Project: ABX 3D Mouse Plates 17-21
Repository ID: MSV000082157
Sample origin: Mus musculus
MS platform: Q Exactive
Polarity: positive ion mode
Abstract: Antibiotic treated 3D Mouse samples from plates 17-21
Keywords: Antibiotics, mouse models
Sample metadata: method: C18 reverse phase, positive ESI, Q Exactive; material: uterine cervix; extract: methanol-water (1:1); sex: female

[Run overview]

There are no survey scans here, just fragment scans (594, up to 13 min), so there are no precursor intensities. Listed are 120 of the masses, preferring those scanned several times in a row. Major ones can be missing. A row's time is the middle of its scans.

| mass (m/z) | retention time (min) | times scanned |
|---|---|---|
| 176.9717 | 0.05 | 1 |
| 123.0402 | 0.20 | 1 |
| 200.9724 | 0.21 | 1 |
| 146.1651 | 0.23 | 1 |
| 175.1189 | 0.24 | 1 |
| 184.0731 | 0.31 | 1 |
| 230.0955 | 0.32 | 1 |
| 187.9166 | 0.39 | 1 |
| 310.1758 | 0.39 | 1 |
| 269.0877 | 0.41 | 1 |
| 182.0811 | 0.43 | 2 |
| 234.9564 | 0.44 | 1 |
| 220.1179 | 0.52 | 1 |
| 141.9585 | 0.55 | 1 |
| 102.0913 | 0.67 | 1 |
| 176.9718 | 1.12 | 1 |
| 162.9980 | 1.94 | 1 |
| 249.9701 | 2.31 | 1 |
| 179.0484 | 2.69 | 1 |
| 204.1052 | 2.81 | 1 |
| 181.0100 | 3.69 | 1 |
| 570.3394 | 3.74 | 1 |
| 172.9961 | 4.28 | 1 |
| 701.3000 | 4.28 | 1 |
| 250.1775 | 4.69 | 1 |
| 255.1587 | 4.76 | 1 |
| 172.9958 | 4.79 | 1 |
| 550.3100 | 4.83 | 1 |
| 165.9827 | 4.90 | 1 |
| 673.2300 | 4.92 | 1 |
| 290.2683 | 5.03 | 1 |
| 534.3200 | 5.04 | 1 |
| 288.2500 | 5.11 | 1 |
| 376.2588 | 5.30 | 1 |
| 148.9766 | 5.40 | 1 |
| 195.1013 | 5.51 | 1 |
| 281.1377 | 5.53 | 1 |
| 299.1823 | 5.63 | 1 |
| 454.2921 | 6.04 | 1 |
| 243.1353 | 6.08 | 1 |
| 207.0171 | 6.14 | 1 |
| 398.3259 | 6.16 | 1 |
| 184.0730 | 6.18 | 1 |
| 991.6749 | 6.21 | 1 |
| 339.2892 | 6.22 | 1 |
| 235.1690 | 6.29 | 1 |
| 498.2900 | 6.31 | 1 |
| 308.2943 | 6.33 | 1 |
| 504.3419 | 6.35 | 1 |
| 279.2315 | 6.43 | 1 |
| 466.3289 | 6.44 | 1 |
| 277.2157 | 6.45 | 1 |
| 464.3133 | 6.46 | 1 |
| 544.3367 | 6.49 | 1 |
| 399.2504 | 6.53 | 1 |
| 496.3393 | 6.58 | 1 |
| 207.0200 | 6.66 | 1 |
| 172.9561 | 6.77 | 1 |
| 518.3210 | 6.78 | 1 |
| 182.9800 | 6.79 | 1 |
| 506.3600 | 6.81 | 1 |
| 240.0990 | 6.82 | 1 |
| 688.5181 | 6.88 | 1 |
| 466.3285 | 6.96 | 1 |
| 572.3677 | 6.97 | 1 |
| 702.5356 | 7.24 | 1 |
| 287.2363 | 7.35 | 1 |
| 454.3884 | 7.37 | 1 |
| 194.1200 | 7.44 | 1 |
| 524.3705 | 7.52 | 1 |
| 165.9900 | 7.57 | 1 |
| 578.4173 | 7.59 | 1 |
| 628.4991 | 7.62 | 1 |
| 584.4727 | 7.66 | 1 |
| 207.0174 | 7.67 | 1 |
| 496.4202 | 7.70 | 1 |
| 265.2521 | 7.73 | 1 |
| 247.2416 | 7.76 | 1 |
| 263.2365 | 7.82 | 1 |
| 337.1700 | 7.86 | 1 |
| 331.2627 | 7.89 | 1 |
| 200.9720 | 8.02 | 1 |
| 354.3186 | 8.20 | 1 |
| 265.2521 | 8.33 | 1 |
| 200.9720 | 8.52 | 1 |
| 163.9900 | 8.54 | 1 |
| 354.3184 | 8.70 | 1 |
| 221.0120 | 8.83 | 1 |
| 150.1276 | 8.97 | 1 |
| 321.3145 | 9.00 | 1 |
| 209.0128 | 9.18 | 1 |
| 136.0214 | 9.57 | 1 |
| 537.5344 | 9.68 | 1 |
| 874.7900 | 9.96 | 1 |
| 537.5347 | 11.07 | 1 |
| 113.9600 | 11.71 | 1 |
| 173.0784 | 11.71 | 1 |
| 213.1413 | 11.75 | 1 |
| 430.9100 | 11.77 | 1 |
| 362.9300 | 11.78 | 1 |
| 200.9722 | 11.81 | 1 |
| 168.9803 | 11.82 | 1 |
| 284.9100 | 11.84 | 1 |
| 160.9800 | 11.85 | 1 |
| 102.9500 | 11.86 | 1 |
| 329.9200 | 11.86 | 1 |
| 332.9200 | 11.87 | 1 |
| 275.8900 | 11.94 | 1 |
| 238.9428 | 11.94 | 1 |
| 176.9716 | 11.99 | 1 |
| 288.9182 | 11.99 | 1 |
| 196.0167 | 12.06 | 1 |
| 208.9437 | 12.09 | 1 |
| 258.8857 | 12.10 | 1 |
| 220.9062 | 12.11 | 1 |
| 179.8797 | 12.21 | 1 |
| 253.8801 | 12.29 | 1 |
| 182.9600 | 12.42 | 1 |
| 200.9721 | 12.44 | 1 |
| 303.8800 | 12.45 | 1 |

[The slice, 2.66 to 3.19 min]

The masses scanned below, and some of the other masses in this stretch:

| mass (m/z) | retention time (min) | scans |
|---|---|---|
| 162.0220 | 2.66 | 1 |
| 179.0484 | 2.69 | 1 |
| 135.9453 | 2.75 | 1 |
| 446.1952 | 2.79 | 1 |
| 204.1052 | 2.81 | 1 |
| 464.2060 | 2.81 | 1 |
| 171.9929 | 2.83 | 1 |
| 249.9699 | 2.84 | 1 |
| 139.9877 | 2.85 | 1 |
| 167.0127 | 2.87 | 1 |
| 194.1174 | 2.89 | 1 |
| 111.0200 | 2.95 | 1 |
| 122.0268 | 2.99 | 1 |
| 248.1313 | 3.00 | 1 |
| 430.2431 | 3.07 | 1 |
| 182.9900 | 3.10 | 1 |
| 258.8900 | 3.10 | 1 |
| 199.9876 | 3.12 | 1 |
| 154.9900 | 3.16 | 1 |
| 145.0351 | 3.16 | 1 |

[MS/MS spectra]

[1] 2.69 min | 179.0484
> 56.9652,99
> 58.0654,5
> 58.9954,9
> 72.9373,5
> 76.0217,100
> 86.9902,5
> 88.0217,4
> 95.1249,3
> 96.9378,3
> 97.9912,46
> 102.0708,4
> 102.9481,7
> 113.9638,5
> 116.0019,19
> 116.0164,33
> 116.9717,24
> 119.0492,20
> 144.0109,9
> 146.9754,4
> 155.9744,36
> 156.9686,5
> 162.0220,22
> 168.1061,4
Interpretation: [M+H]+ of C5H10N2O3S; probably Cys-gly, NC(CS)C(=O)NCC(=O)O or a near isomer. Estimated probability 0.76. Class: Carboxylic acids and derivatives.
Annotated peaks:
  162.0220 = C5H8NO3S+ (loss of NH3)
  144.0109 = C5H6NO2S+ (loss of H2O + NH3)
  116.0164 = C4H6NOS+ (loss of CH5NO2)
  86.9902 = C3H3OS+ (loss of C2H8N2O2)
  76.0217 = C2H6NS+
  58.9954 = C2H3S+
  58.0654 = C3H8N+

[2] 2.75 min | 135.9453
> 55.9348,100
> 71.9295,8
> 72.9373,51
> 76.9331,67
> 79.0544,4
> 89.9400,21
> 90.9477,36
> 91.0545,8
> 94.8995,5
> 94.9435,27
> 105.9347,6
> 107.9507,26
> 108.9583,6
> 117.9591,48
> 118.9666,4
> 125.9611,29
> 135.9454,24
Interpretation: Reads as inorganic or metal-containing ion. Estimated probability 0.80.

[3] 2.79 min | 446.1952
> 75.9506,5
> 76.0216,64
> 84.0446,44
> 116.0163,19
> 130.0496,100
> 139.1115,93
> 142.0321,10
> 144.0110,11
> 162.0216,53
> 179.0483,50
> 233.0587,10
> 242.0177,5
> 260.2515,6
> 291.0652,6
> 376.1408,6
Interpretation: Ion C19H32N3O7S+, likely [M+H]+ of C19H31N3O7S; structure open. Estimated probability 0.80. Class: Carboxylic acids and derivatives.
Annotated peaks:
  376.1408 = C16H26NO7S+ (loss of C3H6N2)
  291.0652 = C10H15N2O6S+
  162.0216 = C5H8NO3S+
  144.0110 = C5H6NO2S+
  142.0321 = C6H8NOS+
  139.1115 = C9H15O+
  130.0496 = C5H8NO3+
  116.0163 = C4H6NOS+
  84.0446 = C4H6NO+
  76.0216 = C2H6NS+
Candidates, with the chance of each:
  GSHNA, CCCCCC1OC(O)CC1SCC(NC(=O)CCC(N)C(=O)O)C(=O)NCC(=O)O as [M+H-H2O]+: 0.06
  CCCCC=CC(CC=O)SCC(NC(=O)CCC(N)C(=O)O)C(=O)NCC(=O)O as [M+H]+: 0.04
  4-hydroxynonenal glutathione, CCCCCC(O)C(CC=O)SCC(NC(=O)CCC(N)C(=O)O)C(=O)NCC(=O)O as [M+H-H2O]+: 0.03
  not listed: 0.87

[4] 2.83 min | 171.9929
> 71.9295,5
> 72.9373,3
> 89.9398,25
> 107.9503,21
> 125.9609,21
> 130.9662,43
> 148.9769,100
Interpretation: Reads as inorganic or metal-containing ion. Estimated probability 0.80.

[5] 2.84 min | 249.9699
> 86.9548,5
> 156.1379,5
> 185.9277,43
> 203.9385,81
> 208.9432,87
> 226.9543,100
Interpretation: Reads as inorganic or metal-containing ion. Estimated probability 0.80.

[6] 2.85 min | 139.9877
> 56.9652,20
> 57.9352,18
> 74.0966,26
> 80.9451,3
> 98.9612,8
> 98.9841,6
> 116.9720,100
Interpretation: Reads as inorganic or metal-containing ion. Estimated probability 0.80.

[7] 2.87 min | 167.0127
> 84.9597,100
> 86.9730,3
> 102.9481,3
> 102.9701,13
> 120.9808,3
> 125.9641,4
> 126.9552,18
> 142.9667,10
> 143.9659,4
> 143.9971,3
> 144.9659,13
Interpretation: Reads as inorganic or metal-containing ion. Estimated probability 0.80.

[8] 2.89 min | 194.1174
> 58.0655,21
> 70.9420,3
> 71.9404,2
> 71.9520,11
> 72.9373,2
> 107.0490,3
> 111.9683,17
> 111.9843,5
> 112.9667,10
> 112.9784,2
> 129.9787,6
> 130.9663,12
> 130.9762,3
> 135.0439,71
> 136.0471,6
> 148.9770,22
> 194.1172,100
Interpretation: [M]+ of C11H16NO2; best candidate, uncertain: (4-carboxyphenyl)methyl-trimethylazanium, C[N+](C)(C)Cc1ccc(C(=O)O)cc1. Estimated probability 0.53.
Annotated peaks:
  194.1172 = C11H16NO2+ precursor
  135.0439 = C8H7O2+ (loss of C3H9N)
  58.0655 = C3H8N+
Candidates for C11H16NO2 [M]+, with the chance of each:
  (4-carboxyphenyl)methyl-trimethylazanium, C[N+](C)(C)Cc1ccc(C(=O)O)cc1: 0.53
  not listed: 0.47

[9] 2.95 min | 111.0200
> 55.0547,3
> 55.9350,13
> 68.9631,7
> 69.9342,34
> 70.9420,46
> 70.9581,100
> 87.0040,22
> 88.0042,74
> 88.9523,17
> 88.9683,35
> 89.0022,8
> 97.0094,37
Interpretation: Reads as inorganic or metal-containing ion. This scan alone may not settle the call. Estimated probability 0.78.

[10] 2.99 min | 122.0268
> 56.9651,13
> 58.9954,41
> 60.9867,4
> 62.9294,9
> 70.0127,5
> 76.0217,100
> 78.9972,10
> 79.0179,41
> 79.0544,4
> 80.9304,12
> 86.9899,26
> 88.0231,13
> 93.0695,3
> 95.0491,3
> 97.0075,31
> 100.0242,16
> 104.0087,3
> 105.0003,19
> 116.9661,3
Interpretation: Losses from the precursor: NH3 to 105.0003, H2O + NH3 to 86.9899, CH2O2 to 76.0217.

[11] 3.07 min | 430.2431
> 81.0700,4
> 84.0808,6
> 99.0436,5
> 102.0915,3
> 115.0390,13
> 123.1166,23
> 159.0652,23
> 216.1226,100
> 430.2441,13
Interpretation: [M+H]+ of C21H35NO8, probably COC(=O)CCC(=O)OCCN1C(C)(C)CC(OC(=O)CCC(=O)OC)CC1(C)C. Estimated probability 0.77. Class: Carboxylic acids and derivatives.
Annotated peaks:
  430.2441 = C21H36NO8+ precursor
  216.1226 = C10H18NO4+
  159.0652 = C7H11O4+ (piece *CCOC(=O)CCC(=O)OC)
  123.1166 = C9H15+
  115.0390 = C5H7O3+ (piece *C(=O)CCC(=O)OC)
  99.0436 = C5H7O2+
  84.0808 = C5H10N+ tetrahydropyridinium (piperidine type)
  81.0700 = C6H9+
Candidates for C21H35NO8 [M+H]+, with the chance of each:
  COC(=O)CCC(=O)OCCN1C(C)(C)CC(OC(=O)CCC(=O)OC)CC1(C)C: 0.77
  not listed: 0.23

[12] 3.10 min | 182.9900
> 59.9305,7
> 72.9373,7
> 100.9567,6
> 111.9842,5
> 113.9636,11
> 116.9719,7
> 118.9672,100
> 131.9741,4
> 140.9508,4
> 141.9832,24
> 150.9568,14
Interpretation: Reads as inorganic or metal-containing ion. Estimated probability 0.80.

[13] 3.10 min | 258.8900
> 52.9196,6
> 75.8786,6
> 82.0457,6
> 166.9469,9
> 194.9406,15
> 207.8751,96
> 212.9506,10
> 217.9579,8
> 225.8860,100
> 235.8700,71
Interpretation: Reads as inorganic or metal-containing ion. Estimated probability 0.80.

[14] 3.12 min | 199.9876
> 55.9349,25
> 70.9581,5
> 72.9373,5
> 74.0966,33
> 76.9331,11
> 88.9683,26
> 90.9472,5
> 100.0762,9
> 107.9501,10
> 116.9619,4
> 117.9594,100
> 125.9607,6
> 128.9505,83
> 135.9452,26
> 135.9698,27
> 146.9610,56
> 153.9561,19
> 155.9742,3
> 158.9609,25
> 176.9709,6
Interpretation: Reads as inorganic or metal-containing ion. Estimated probability 0.80.

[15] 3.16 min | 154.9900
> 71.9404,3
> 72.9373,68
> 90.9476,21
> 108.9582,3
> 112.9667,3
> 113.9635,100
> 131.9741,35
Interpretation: Reads as inorganic or metal-containing ion. Estimated probability 0.80.

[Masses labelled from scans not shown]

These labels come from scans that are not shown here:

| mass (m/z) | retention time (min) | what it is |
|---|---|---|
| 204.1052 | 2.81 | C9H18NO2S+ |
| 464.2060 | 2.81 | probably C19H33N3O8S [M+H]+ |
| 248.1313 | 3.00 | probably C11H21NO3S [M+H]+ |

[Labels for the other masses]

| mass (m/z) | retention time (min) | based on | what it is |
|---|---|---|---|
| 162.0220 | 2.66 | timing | probably [M+H-NH3]+ of the molecule that gives 179.0484 (likely Cys-gly or an isomer) |
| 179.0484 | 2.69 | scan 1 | likely Cys-gly or an isomer, C5H10N2O3S [M+H]+ |
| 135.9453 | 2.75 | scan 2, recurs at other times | probably an inorganic or metal-containing ion (perhaps background, or a peak's tail) |
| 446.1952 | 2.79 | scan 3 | probably C19H31N3O7S [M+H]+ |
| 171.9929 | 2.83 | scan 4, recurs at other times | probably an inorganic or metal-containing ion (perhaps background, or a peak's tail) |
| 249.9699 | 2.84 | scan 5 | probably an inorganic or metal-containing ion |
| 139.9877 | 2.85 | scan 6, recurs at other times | probably an inorganic or metal-containing ion (perhaps background, or a peak's tail) |
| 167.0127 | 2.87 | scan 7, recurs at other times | probably an inorganic or metal-containing ion (perhaps background, or a peak's tail) |
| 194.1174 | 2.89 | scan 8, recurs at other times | tentatively (4-carboxyphenyl)methyl-trimethylazanium, C11H16NO2 [M]+, usually a lab contaminant (perhaps background, or a peak's tail) |
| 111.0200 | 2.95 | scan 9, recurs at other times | probably an inorganic or metal-containing ion (perhaps background, or a peak's tail) |
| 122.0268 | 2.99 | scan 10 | unknown |
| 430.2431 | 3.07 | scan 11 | likely COC(=O)CCC(=O)OCCN1C(C)(C)CC(OC(=O)CCC(=O)OC)CC1(C)C, C21H35NO8 [M+H]+, usually a lab contaminant |
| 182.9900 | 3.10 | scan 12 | probably an inorganic or metal-containing ion |
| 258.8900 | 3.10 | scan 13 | probably an inorganic or metal-containing ion |
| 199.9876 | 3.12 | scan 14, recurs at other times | probably an inorganic or metal-containing ion (perhaps background, or a peak's tail) |
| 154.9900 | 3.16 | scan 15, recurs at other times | probably an inorganic or metal-containing ion (perhaps background, or a peak's tail) |
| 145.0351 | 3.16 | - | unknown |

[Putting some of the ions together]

- At 2.69 min, 2 masses probably come from one molecule, likely Cys-gly or an isomer (C5H10N2O3S): 179.0484 [M+H]+ and 162.0220 [M+H-NH3]+.